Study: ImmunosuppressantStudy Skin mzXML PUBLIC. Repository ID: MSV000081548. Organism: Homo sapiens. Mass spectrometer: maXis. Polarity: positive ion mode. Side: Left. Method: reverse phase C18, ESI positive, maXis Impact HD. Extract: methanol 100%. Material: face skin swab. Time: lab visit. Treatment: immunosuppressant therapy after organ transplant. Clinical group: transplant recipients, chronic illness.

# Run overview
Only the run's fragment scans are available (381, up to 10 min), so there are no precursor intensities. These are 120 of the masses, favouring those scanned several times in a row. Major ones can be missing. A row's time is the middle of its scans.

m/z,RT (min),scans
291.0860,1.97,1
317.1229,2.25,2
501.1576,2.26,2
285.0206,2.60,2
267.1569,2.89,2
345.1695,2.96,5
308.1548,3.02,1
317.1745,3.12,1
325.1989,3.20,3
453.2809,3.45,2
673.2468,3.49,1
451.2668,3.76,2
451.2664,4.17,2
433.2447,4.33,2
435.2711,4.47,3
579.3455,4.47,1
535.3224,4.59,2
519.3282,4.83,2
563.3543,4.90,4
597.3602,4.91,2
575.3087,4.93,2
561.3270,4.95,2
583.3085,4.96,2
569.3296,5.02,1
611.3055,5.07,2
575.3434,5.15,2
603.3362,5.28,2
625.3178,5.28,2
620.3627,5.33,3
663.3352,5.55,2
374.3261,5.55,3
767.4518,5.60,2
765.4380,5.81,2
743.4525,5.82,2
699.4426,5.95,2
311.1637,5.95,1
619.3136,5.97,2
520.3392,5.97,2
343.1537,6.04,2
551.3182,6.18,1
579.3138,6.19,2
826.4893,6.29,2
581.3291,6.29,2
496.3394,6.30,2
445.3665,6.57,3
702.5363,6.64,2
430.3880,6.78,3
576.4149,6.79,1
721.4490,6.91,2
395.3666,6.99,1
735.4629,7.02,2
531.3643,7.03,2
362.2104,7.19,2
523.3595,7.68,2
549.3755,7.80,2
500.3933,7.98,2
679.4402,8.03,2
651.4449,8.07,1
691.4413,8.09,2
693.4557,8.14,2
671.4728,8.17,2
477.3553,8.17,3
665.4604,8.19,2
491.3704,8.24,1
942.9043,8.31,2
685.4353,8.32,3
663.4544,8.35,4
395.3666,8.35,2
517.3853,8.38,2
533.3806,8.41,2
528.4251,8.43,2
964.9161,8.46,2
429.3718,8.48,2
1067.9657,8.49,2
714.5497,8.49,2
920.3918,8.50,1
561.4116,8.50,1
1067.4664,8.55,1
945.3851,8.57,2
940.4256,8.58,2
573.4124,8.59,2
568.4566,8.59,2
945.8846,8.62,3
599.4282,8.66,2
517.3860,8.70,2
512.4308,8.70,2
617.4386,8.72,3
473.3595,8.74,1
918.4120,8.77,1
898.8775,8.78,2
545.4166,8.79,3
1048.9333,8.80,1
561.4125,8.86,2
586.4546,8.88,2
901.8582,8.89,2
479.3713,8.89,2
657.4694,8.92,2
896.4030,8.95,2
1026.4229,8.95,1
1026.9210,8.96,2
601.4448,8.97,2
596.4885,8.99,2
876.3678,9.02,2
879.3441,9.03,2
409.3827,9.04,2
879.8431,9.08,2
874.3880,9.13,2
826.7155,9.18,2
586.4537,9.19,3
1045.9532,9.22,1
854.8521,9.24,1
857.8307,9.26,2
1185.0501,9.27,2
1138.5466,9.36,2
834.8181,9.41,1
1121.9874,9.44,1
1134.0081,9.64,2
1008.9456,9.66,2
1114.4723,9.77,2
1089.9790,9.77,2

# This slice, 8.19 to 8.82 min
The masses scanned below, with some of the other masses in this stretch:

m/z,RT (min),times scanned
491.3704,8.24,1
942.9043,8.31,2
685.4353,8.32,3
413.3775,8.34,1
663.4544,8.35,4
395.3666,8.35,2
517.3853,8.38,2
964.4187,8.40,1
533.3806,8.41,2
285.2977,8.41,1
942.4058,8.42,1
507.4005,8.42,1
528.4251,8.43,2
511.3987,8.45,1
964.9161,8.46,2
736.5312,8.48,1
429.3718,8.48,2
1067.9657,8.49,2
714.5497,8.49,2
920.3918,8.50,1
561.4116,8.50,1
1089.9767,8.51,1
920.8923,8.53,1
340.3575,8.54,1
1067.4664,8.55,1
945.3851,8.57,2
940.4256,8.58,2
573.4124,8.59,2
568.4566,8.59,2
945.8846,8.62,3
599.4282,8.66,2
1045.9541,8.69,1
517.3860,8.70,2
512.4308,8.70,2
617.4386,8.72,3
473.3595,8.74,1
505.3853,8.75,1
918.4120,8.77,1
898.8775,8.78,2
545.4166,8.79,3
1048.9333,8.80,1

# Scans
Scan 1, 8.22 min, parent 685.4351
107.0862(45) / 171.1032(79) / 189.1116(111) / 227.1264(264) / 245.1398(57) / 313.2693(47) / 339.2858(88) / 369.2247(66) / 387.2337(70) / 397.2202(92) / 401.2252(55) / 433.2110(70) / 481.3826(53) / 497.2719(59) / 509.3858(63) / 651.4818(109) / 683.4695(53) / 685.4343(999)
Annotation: The ion is C42H63NaO4P+. This ion alone may not settle the call.

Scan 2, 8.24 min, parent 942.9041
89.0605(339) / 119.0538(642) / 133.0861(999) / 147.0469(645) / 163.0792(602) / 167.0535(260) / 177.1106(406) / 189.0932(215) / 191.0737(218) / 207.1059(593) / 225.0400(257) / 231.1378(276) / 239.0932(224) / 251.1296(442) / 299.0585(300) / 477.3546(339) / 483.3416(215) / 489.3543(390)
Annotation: By mass alone: 89.0605 C4H9O2+. No formula scored well. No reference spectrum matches.

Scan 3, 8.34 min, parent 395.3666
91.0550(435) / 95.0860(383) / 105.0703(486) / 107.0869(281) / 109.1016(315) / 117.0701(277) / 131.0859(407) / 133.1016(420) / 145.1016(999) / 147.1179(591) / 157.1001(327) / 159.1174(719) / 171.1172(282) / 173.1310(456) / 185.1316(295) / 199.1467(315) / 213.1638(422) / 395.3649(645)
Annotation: Ion formula probably C29H47+.
Chance of each structure:
Ikshusterol, CCC(CCC(C)C1CCC2C3C(O)C=C4CC(O)CCC4(C)C3CCC12C)C(C)C as [M+H-2H2O]+ (0.19)
Stigmast-4-ene-3,6-diol, CCC(CCC(C)C1CCC2C3CC(O)C4=CC(O)CCC4(C)C3CCC12C)C(C)C as [M+H-2H2O]+ (0.04)
CCC(CCC(C)C1CCC2C3C=CC4=CC=CCC4(C)C3CCC12C)C(C)C as [M+H]+ (0.04)
none of these (0.73)
Peaks:
395.3649 = C29H47+ (precursor)
213.1638 = C16H21+
185.1316 = C14H17+
171.1172 = C13H15+
159.1174 = C12H15+
147.1179 = C11H15+
145.1016 = C11H13+
133.1016 = C10H13+
131.0859 = C10H11+
117.0701 = C9H9+
109.1016 = C8H13+
105.0703 = C8H9+
95.0860 = C7H11+
91.0550 = C7H7+

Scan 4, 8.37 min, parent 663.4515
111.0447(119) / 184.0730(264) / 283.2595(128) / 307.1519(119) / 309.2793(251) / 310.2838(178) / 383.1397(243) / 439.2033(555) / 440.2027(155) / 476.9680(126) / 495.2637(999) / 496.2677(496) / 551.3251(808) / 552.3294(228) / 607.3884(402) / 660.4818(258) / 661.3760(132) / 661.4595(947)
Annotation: [M+H]+ of C42H63O4P; a weak lead is Tris(2,4-di-tert-butylphenyl)phosphate, CC(C)(C)c1ccc(OP(=O)(Oc2ccc(C(C)(C)C)cc2C(C)(C)C)Oc2ccc(C(C)(C)C)cc2C(C)(C)C)c(C(C)(C)C)c1 or something close to it.

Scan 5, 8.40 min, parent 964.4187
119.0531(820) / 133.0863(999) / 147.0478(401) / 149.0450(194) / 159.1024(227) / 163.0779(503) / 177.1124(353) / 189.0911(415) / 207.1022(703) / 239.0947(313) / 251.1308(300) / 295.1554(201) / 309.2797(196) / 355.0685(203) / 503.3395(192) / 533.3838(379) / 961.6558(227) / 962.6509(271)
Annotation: By mass alone: 159.1024 C8H15O3+, 133.0863 C6H13O3+. No formula scored well. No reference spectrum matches.

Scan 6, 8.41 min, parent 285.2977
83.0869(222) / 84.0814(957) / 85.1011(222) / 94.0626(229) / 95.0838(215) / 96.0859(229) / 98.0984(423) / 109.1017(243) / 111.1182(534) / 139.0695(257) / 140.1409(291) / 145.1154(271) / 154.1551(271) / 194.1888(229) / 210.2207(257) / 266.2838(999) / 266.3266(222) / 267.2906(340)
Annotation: By mass alone: 85.1011 C6H13+, 84.0814 C5H10N+. No formula scored well. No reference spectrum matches.

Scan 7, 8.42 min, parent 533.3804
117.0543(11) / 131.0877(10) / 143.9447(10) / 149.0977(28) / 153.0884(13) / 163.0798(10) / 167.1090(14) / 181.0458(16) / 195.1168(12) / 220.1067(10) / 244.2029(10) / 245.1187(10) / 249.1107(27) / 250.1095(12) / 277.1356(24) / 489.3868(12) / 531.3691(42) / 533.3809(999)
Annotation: Ion formula probably C30H54NaO6+. This ion alone may not settle the call.

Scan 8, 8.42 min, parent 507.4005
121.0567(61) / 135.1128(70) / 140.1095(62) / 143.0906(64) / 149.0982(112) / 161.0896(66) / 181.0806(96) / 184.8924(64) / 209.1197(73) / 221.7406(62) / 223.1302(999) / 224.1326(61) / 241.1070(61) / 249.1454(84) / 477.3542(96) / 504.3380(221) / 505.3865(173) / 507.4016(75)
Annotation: By mass alone: 135.1128 C5H15N2O2+. No formula scored well. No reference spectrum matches.

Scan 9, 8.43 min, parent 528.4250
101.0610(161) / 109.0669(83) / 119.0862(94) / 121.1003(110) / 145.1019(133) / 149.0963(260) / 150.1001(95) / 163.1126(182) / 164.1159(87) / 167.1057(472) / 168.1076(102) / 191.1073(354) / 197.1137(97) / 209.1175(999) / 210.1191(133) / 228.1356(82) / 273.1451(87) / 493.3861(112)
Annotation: C30H58NO6+; most likely C30H54O6 as [M+NH4]+. No structure assigned.
Peaks:
493.3861 = C30H53O5+ loss of H2O + NH3
209.1175 = C12H17O3+
191.1073 = C12H15O2+
167.1057 = C10H15O2+
163.1126 = C11H15O+
149.0963 = C10H13O+
145.1019 = C11H13+
121.1003 = C9H13+
119.0862 = C9H11+

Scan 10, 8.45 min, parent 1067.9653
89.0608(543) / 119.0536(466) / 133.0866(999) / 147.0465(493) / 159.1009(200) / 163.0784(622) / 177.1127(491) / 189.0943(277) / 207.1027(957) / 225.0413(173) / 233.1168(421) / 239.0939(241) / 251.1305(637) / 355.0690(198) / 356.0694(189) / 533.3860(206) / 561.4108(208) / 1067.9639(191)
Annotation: By mass alone: 133.0866 C6H13O3+, 89.0608 C4H9O2+. No formula scored well. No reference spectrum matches.

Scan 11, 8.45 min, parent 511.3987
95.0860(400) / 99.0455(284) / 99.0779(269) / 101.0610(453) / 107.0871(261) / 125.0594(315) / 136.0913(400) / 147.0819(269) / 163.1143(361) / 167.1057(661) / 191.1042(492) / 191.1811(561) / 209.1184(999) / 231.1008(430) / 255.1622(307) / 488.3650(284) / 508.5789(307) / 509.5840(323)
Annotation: Ion formula probably C30H55O6+.

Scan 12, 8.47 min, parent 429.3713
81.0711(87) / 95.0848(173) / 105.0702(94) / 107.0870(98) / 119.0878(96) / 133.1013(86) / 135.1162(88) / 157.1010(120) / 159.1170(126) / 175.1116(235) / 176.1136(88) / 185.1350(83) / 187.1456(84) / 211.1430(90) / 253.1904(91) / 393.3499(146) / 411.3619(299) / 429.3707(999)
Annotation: C29H49O2+; most likely C29H48O2 as [M+H]+. No structure assigned. Likely class: Steroids and steroid derivatives.
Chance of each structure for C29H48O2 [M+H]+:
CCC(CCC(C)C1CCC2C3C(=O)C=C4CC(O)CCC4(C)C3CCC12C)C(C)C (0.23)
6alpha-hydroxystigmast-4-en-3-one, CCC(CCC(C)C1CCC2C3CC(O)C4=CC(=O)CCC4(C)C3CCC12C)C(C)C (0.10)
CCC(CCC(C)C1CCC2C3C(C=O)=C4CC(O)CCC4(C)C3CCC12C)C(C)C (0.05)
none of these (0.62)
Peaks:
429.3707 = C29H49O2+ (precursor)
411.3619 = C29H47O+ loss of H2O
393.3499 = C29H45+ loss of 2 H2O
175.1116 = C12H15O+
159.1170 = C12H15+
157.1010 = C12H13+
135.1162 = C10H15+
133.1013 = C10H13+
105.0702 = C8H9+
95.0848 = C7H11+

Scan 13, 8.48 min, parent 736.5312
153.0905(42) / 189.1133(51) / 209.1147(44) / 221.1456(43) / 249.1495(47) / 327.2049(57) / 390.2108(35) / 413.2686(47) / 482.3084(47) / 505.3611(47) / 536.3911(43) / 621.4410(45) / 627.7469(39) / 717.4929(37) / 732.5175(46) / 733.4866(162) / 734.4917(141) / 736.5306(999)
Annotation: Ion formula probably C40H75NNaO9+. This ion alone may not settle the call.

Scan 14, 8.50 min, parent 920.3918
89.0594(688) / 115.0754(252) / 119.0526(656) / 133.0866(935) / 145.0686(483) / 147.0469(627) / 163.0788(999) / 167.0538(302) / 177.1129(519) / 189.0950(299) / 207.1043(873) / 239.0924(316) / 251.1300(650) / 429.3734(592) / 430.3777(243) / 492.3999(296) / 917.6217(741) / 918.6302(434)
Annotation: By mass alone: 133.0866 C6H13O3+, 89.0594 C4H9O2+. No formula scored well. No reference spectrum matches.

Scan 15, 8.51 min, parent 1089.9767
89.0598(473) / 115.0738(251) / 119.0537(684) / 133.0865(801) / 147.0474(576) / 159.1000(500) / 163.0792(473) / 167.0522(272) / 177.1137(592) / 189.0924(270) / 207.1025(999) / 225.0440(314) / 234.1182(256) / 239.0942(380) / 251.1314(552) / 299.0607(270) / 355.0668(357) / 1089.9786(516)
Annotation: By mass alone: 133.0865 C6H13O3+, 89.0598 C4H9O2+. No formula scored well. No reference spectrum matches.

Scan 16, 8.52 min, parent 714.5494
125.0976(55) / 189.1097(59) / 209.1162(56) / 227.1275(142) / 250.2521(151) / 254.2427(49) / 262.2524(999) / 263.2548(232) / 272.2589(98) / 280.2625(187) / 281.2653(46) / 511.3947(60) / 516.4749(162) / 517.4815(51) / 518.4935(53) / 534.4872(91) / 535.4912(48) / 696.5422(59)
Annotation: A weak lead: HexCer 34:2;O3, C40H75NO9, [M+H]+.
Peaks:
696.5422 = C40H74NO8+ loss of H2O
534.4872 = C34H64NO3+
518.4935 = C34H64NO2+
517.4815 = C31H65O5+
280.2625 = C18H34NO+
272.2589 = C16H34NO2+
262.2524 = C18H32N+
250.2521 = C17H32N+
227.1275 = C12H19O4+
209.1162 = C12H17O3+

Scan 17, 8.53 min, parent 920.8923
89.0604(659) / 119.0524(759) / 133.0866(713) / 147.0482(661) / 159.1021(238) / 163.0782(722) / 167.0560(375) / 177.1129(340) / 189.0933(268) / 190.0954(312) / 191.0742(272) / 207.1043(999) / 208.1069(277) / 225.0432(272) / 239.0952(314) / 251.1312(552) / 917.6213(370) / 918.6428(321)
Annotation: By mass alone: 159.1021 C8H15O3+, 133.0866 C6H13O3+, 89.0604 C4H9O2+. No formula scored well. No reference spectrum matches.

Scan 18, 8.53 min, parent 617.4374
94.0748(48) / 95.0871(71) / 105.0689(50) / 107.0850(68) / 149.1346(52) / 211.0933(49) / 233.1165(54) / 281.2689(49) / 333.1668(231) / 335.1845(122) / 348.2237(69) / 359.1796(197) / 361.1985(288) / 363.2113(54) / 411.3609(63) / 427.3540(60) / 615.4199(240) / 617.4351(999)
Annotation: By mass alone: 107.0850 C8H11+. No formula scored well. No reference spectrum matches.

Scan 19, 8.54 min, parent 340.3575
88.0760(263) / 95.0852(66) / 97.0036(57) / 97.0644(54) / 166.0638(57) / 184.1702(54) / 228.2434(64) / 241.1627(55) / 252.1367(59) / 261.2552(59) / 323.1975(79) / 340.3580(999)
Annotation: Ion formula probably C22H46NO+.
Chance of each structure for C22H45NO [M+H]+:
Docosanamide, CCCCCCCCCCCCCCCCCCCCCC(N)=O (0.41)
none of these (0.59)
Peaks:
340.3580 = C22H46NO+ (precursor)
184.1702 = C11H22NO+
97.0644 = C6H9O+
95.0852 = C7H11+
88.0760 = C4H10NO+

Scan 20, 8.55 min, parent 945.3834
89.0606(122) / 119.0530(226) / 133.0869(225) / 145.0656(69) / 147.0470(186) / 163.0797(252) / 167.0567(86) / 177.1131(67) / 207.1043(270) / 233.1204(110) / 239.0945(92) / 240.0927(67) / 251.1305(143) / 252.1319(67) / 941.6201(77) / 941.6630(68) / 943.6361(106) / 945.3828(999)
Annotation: By mass alone: 133.0869 C6H13O3+, 89.0606 C4H9O2+. No formula scored well. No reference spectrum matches.

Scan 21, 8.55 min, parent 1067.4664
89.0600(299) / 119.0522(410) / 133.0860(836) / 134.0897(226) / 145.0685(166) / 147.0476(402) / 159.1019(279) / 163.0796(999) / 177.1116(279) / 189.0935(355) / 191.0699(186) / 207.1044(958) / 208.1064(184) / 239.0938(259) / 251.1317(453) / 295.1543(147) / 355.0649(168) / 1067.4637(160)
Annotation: By mass alone: 159.1019 C8H15O3+, 89.0600 C4H9O2+. No formula scored well. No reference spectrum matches.

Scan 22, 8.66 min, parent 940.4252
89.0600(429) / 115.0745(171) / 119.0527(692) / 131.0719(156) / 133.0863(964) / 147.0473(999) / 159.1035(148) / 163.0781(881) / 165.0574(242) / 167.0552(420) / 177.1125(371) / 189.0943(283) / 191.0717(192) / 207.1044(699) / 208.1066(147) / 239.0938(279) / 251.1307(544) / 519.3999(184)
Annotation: By mass alone: 133.0863 C6H13O3+, 89.0600 C4H9O2+. No formula scored well. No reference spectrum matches.

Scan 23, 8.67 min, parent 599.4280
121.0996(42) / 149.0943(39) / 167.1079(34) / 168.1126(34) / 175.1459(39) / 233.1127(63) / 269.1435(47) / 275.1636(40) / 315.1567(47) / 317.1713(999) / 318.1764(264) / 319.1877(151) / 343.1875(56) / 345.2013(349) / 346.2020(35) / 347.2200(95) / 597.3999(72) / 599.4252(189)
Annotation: Ion formula probably C35H60NaO6+.
Peaks:
599.4252 = C35H60NaO6+ (precursor)
343.1875 = C19H28NaO4+
319.1877 = C17H28NaO4+
317.1713 = C17H26NaO4+
315.1567 = C17H24NaO4+

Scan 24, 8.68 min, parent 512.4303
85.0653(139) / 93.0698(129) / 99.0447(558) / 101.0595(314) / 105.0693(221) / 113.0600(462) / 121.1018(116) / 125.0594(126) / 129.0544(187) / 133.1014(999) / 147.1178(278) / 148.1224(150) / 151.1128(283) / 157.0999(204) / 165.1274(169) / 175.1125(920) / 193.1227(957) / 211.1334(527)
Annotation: C30H58NO5+; most likely C30H54O5 as [M+NH4]+. No structure assigned.
Peaks:
211.1334 = C12H19O3+
193.1227 = C12H17O2+
175.1125 = C12H15O+
165.1274 = C11H17O+
151.1128 = C10H15O+
147.1178 = C11H15+
133.1014 = C10H13+
129.0544 = C6H9O3+
125.0594 = C7H9O2+
121.1018 = C9H13+
113.0600 = C6H9O2+
105.0693 = C8H9+
101.0595 = C5H9O2+
99.0447 = C5H7O2+
93.0698 = C7H9+
85.0653 = C5H9O+

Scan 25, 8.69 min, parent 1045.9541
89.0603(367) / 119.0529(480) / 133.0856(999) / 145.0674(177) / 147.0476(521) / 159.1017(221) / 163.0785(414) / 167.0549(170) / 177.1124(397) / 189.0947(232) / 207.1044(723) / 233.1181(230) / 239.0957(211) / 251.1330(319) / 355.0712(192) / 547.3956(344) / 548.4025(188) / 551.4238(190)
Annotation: By mass alone: 89.0603 C4H9O2+. No formula scored well. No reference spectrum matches.

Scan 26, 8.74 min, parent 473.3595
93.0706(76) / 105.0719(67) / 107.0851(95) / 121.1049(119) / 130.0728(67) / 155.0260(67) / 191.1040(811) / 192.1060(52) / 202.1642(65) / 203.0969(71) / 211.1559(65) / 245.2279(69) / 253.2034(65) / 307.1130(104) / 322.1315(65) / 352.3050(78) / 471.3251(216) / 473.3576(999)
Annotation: By mass alone: 107.0851 C8H11+, 93.0706 C7H9+. No formula scored well. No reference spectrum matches.

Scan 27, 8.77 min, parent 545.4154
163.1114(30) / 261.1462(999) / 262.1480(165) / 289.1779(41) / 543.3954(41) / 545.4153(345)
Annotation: C32H58NaO5+; most likely C32H58O5 as [M+Na]+. No structure assigned.
Chance of each structure for C32H58O5 [M+Na]+:
CCCCCCCCCCCCCCCCCC(=O)OC1CCC(C)C23OC(C)C(CC(O)C12C)C3O (in silico) (0.04)
CCCCCCCCCCCCCCCCCC(=O)OC1CCC(O)C2CC(=O)OC(C)CCCCC12 (in silico) (0.03)
CCCCCCCCCCCCCCCCCOC1OC2OC3(C)CCC4C(C)CCC(C1C)C24OO3 (in silico) (0.03)
none of these (0.90)
Peaks:
545.4153 = C32H58NaO5+ (precursor)
289.1779 = C16H26NaO3+
261.1462 = C14H22NaO3+

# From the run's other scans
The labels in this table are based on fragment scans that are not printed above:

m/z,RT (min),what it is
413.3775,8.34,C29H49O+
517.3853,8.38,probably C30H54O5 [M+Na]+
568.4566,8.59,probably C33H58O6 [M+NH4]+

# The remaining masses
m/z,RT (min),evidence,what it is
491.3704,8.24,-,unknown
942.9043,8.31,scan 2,unknown
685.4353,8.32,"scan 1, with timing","probably [M+Na]+ of the molecule that gives 663.4544 (tentatively Tris(2,4-di-tert-butylphenyl)phosphate or an isomer), usually a lab contaminant"
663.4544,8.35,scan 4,"tentatively Tris(2,4-di-tert-butylphenyl)phosphate or an isomer, C42H63O4P [M+H]+, usually a lab contaminant"
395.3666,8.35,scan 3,tentatively C29H47+
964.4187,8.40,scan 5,unknown
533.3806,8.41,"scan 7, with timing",probably [M+Na]+ of the molecule that gives 528.4251 (C30H54O6)
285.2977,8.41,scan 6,unknown
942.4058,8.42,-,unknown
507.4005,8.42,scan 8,unknown
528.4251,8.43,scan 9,probably C30H54O6 [M+NH4]+
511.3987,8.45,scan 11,tentatively C30H55O6+
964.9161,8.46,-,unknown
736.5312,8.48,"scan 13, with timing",probably [M+Na]+ of the molecule that gives 714.5497 (tentatively HexCer 34:2;O3)
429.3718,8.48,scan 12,probably C29H48O2 [M+H]+
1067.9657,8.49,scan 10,unknown
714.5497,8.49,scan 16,"tentatively HexCer 34:2;O3, C40H75NO9 [M+H]+"
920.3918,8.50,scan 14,unknown
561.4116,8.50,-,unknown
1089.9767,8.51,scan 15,unknown
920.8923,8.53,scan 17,unknown
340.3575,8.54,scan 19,tentatively C22H46NO+
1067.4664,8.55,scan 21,unknown
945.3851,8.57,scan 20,unknown
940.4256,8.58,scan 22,unknown
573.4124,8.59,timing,probably [M+Na]+ of the molecule that gives 568.4566 (C33H58O6)
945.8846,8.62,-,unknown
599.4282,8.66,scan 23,tentatively C35H60NaO6+
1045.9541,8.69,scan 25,unknown
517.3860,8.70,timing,probably [M+Na]+ of the molecule that gives 512.4308 (C30H54O5)
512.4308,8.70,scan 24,probably C30H54O5 [M+NH4]+
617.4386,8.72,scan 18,unknown
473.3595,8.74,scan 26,unknown
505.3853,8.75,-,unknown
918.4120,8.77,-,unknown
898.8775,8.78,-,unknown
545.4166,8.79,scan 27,probably C32H58O5 [M+Na]+
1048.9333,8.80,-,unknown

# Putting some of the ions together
- At 8.35 min, 2 masses probably come from one molecule, tentatively Tris(2,4-di-tert-butylphenyl)phosphate or an isomer (C42H63O4P), usually a lab contaminant: 663.4544 [M+H]+ and 685.4353 [M+Na]+.
- At 8.43 min, 2 masses probably come from one molecule, C30H54O6: 528.4251 [M+NH4]+ and 533.3806 [M+Na]+.
- At 8.49 min, 2 masses probably come from one molecule, tentatively HexCer 34:2;O3 (C40H75NO9): 714.5497 [M+H]+ and 736.5312 [M+Na]+.
- At 8.59 min, 2 masses probably come from one molecule, C33H58O6: 568.4566 [M+NH4]+ and 573.4124 [M+Na]+.
- At 8.70 min, 2 masses probably come from one molecule, C30H54O5: 512.4308 [M+NH4]+ and 517.3860 [M+Na]+.